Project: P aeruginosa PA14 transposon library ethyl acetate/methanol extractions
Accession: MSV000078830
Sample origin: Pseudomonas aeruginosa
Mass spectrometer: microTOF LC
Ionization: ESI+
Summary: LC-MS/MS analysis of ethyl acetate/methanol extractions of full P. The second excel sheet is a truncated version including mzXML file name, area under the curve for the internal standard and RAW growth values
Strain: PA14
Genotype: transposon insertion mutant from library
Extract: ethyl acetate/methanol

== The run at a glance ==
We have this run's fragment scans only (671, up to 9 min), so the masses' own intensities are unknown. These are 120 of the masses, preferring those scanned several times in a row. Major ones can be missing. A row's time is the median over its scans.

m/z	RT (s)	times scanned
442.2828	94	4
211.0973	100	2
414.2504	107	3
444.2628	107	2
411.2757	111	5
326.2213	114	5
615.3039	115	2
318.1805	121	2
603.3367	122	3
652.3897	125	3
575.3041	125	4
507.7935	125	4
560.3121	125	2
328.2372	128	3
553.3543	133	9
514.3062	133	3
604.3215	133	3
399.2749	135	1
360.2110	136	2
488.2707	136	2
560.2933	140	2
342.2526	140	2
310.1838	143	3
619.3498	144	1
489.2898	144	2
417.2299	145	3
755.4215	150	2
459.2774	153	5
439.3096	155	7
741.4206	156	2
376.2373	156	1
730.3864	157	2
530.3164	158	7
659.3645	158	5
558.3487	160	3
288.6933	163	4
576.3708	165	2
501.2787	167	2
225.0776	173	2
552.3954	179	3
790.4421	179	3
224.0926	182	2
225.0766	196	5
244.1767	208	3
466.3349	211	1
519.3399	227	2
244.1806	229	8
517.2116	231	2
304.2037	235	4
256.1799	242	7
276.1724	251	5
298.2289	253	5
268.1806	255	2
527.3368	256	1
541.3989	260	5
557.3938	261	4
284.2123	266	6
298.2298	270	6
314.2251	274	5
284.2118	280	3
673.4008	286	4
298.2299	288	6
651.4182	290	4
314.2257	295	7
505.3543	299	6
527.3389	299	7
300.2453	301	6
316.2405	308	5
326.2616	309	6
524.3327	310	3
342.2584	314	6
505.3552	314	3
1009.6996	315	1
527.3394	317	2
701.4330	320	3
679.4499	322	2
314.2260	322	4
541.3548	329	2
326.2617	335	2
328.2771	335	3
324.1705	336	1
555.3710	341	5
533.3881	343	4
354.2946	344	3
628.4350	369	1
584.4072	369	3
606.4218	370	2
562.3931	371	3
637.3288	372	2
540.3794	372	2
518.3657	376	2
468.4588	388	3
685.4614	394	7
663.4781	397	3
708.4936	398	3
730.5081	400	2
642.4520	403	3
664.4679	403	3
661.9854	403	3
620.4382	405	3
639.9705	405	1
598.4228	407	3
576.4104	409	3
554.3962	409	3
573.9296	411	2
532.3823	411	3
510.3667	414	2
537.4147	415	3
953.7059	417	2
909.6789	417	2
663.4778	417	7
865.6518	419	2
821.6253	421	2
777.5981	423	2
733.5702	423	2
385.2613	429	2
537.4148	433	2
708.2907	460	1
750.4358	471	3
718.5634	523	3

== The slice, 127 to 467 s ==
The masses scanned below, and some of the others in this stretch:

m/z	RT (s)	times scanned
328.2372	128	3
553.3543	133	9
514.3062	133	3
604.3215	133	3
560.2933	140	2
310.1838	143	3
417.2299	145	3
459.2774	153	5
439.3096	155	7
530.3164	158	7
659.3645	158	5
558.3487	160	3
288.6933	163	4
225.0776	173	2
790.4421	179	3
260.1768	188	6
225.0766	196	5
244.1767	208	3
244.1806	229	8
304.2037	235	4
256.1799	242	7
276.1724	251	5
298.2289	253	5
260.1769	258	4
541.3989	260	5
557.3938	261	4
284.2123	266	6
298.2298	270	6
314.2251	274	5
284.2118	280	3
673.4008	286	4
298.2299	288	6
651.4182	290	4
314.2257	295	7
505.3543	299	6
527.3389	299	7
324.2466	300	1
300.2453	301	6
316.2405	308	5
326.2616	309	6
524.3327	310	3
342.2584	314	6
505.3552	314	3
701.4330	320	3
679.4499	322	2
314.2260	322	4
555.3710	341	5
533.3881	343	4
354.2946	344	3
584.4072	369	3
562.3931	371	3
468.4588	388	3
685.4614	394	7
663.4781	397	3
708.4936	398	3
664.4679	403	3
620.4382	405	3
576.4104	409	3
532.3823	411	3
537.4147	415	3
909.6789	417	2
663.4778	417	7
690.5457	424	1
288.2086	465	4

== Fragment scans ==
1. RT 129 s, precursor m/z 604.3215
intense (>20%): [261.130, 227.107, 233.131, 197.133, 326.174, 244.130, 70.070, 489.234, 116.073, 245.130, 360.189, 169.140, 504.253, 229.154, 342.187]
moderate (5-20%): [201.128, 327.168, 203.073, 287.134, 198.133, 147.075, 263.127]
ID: Ion formula probably C29H43N6O8+. The selected precursor is its M+1 isotope peak. (p = 0.63)

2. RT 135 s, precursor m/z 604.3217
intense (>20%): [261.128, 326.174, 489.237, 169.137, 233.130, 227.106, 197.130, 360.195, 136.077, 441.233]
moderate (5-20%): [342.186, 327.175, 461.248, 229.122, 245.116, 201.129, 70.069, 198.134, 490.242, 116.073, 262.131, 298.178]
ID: Tentatively CC(C)C(N)C(=O)N1CCCC1C(=O)NC(Cc1ccc(O)cc1)C(=O)N1CCCC1C(=O)NC(CCC(N)=O)C(=O)O or a related isomer (C29H42N6O8, [M+H]+). The selected precursor is its M+1 isotope peak. (p = 0.68)

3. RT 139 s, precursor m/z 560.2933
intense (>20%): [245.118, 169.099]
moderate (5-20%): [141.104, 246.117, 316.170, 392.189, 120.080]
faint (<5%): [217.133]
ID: C24H42N5O10+; most likely C24H41N5O10 as [M+H]+. No structure assigned. This scan alone may not settle the call. (p = 0.77).
Possible structures for C24H41N5O10 [M+H]+ (probability): CCC(C)C(NC(=O)C(CCC(=O)O)NC(=O)C(N)C(C)O)C(=O)N1CCCC1C(=O)NC(C(=O)O)C(C)O (in silico) 0.09 | CC(C)CC(NC(=O)C(CCC(=O)O)NC(=O)C(N)C(C)O)C(=O)N1CCCC1C(=O)NC(C(=O)O)C(C)O (in silico) 0.05 | none of these 0.86
Peak assignments: 120.080 C8H10N+ | 141.104 C7H13N2O+ | 169.099 C8H13N2O2+ | 217.133 C13H17N2O+ | 245.118 C15H17O3+ | 246.117 C8H16N5O4+ | 316.170 C10H26N3O8+ | 392.189 C17H30NO9+

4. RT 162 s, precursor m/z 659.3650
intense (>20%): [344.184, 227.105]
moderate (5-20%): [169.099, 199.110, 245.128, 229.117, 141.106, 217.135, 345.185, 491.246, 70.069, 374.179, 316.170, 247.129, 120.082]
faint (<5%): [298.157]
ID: Ion formula probably C29H51N6O11+. The call may need more than this one scan. (p = 0.53).
Peak assignments: 120.082 C8H10N+ | 169.099 C13H13+ | 217.135 C13H17N2O+ | 245.128 C14H17N2O2+

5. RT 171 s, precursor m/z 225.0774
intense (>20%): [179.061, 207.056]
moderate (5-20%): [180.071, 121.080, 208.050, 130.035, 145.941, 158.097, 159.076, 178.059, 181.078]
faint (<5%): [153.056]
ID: Ion formula C12H9N4O+; adduct and structure open. This scan alone may not settle the call.

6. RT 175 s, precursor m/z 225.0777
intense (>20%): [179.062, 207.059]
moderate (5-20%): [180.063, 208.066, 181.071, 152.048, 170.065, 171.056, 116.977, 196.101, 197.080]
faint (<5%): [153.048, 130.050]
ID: Ion formula probably C12H9N4O+. Much of the strong signal is not assigned to this ion.

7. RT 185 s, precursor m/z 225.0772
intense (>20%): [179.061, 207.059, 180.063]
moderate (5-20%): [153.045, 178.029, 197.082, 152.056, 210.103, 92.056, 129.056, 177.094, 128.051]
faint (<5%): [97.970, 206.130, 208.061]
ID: Ion formula probably C12H9N4O+.

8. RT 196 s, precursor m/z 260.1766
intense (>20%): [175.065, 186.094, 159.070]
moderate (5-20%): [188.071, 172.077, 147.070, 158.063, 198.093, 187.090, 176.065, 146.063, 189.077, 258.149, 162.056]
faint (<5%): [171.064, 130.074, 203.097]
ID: Reads as calcium adduct ion (CaC15H26N+). (p = 0.82)

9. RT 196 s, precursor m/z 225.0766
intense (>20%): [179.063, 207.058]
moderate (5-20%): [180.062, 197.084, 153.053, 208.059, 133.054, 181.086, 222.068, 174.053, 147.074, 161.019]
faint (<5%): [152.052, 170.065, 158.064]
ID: Ion formula probably C12H9N4O+. Much of the strong signal is not assigned to this ion.

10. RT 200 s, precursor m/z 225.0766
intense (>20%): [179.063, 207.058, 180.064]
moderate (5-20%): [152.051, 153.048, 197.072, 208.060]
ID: Ion formula probably C12H9N4O+. Much of the strong signal is not assigned to this ion.

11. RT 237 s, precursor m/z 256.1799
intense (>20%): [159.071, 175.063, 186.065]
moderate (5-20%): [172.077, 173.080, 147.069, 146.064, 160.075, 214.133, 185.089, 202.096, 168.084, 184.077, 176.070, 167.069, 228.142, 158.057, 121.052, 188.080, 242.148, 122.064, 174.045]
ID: Reads as calcium adduct ion (CaC12H28N2O+). This scan alone may not settle the call. (p = 0.71)

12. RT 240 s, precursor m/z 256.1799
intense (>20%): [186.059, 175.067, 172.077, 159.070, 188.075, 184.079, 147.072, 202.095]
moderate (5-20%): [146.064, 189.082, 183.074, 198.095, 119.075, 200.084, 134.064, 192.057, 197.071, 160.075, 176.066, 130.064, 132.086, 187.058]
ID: Reads as calcium adduct ion (CaC12H28N2O+). (p = 0.80)

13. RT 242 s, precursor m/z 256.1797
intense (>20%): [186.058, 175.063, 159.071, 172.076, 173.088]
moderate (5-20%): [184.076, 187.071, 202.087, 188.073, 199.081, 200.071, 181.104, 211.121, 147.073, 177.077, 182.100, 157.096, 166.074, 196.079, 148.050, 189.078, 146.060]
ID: Reads as calcium adduct ion (CaC12H28N2O+). (p = 0.68)

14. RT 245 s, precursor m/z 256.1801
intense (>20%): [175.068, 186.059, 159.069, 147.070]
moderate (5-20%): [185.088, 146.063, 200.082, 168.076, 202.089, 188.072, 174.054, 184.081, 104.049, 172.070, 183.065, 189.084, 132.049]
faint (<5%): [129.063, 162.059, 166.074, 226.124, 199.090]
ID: Reads as calcium adduct ion (CaC12H28N2O+). This scan alone may not settle the call. (p = 0.73)

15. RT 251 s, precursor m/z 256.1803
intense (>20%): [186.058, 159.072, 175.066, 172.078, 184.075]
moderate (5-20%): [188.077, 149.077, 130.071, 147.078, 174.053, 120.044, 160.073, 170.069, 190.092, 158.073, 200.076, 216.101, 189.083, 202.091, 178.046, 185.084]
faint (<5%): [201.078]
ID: Reads as calcium adduct ion (CaC12H28N2O+). This scan alone may not settle the call. (p = 0.64)

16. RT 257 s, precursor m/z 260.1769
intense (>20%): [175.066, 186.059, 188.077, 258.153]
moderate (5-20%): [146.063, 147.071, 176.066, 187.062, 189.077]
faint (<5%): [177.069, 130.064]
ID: Reads as calcium adduct ion (CaC11H28N2O2+). (p = 0.64)

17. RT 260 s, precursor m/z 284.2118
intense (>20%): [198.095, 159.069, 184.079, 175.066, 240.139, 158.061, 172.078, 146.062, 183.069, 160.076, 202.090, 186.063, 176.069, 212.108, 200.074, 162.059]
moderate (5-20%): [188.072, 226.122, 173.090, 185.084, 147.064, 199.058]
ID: Reads as calcium adduct ion (CaC14H32N2O+). (p = 0.91)

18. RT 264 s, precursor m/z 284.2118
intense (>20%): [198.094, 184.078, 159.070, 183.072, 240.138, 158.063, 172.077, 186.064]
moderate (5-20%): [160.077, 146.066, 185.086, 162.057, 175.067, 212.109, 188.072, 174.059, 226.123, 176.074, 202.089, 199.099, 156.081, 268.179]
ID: Reads as calcium adduct ion (CaC14H32N2O+). This scan alone may not settle the call. (p = 0.73)

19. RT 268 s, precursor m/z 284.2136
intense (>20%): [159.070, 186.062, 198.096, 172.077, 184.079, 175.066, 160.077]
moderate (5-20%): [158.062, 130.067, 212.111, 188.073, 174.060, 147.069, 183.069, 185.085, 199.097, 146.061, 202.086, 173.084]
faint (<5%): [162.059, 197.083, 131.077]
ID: Reads as calcium adduct ion (CaC14H32N2O+). (p = 0.83)

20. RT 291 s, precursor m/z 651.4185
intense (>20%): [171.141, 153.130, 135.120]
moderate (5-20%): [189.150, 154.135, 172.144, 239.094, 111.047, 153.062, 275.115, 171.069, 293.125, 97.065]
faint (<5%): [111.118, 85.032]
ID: Ion formula probably C36H59O10+. This scan alone may not settle the call. Much of the strong signal is not assigned to this ion.

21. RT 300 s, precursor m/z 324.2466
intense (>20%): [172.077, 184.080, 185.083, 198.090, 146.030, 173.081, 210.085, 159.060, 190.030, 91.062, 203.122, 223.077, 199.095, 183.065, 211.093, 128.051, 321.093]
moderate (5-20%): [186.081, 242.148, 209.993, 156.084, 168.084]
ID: Reads as calcium adduct ion (CaC17H36N2O+). This scan alone may not settle the call. (p = 0.66)

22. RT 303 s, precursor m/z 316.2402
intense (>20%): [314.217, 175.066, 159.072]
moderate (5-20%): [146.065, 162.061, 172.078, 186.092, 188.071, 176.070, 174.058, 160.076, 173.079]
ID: Reads as calcium adduct ion (CaC15H36N2O2+). (p = 0.79)

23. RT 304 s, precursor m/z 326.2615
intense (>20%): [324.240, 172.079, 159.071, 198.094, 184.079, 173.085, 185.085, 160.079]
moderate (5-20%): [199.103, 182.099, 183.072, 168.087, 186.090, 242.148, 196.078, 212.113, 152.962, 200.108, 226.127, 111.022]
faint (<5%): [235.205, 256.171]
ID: Reads as calcium adduct ion (CaC17H38N2O+). (p = 0.68)

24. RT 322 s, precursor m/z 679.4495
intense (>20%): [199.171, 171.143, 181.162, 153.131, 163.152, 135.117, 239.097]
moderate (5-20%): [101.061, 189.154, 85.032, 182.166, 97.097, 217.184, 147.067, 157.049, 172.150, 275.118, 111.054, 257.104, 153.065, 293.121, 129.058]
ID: Ion formula probably C44H59N2O4+. This ion alone may not settle the call. Much of the strong signal is not assigned to this ion.

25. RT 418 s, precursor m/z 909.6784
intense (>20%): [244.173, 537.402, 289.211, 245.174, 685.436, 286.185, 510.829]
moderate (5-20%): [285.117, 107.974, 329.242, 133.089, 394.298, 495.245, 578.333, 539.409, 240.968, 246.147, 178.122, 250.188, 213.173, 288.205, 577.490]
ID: Ion formula probably C52H93O12+. This ion alone may not settle the call.

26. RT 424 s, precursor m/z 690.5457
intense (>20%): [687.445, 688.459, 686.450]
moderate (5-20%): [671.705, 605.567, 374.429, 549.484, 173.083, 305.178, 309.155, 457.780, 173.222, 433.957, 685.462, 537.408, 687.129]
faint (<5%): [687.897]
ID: Ion formula probably C38H77NO7P+. This scan alone may not settle the call.

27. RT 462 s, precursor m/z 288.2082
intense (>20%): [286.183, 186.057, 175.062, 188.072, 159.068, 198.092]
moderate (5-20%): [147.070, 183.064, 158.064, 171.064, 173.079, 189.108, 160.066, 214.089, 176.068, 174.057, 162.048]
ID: Reads as magnesium adduct ion (MgC14H29N2ONa+). (p = 0.58)

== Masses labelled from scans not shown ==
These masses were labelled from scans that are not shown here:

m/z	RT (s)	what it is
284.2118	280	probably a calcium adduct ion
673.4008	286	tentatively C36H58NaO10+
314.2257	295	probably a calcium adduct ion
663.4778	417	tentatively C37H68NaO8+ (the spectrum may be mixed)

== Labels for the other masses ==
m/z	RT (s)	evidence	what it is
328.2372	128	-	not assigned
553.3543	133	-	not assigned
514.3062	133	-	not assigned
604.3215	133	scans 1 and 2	perhaps an isotope peak of C29H43N6O8+
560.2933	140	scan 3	probably C24H41N5O10 [M+H]+
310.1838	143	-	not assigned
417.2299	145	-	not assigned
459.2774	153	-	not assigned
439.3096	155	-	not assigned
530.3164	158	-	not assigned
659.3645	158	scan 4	tentatively C29H51N6O11+
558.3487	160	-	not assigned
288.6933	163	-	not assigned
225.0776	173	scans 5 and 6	probably C12H9N4O+
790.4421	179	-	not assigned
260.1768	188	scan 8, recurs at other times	probably a calcium adduct ion (perhaps background, or a peak's tail)
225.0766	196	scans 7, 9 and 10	tentatively C12H9N4O+
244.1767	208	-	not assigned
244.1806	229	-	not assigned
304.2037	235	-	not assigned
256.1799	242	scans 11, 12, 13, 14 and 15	probably a calcium adduct ion
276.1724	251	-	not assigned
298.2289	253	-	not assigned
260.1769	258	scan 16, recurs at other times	probably a calcium adduct ion (perhaps background, or a peak's tail)
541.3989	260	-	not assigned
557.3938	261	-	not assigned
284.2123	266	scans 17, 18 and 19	probably a calcium adduct ion
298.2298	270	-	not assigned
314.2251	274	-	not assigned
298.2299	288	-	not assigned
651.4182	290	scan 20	tentatively C36H59O10+ (the spectrum may be mixed)
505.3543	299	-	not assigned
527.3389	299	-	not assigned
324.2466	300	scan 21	probably a calcium adduct ion
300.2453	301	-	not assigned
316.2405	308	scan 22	probably a calcium adduct ion
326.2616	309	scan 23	probably a calcium adduct ion
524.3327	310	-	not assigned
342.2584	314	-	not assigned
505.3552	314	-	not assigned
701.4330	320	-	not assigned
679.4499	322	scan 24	tentatively C44H59N2O4+ (the spectrum may be mixed)
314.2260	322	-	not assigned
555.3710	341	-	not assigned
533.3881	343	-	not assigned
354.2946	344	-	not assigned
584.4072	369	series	likely a PEG-type polymer or detergent, in a series 44.026 Da apart in neutral mass
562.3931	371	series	likely a PEG-type polymer or detergent, in a series 44.026 Da apart in neutral mass
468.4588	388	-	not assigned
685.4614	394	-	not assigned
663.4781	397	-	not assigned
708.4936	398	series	likely a PEG-type polymer or detergent, in a series 44.026 Da apart in neutral mass
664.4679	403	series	likely a PEG-type polymer or detergent, in a series 44.026 Da apart in neutral mass
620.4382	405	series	likely a PEG-type polymer or detergent, in a series 44.026 Da apart in neutral mass
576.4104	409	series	likely a PEG-type polymer or detergent, in a series 44.026 Da apart in neutral mass
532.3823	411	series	likely a PEG-type polymer or detergent, in a series 44.026 Da apart in neutral mass
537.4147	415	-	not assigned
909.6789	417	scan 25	tentatively C52H93O12+
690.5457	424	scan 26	tentatively C38H77NO7P+
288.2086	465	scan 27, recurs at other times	probably a magnesium adduct ion (perhaps background, or a peak's tail)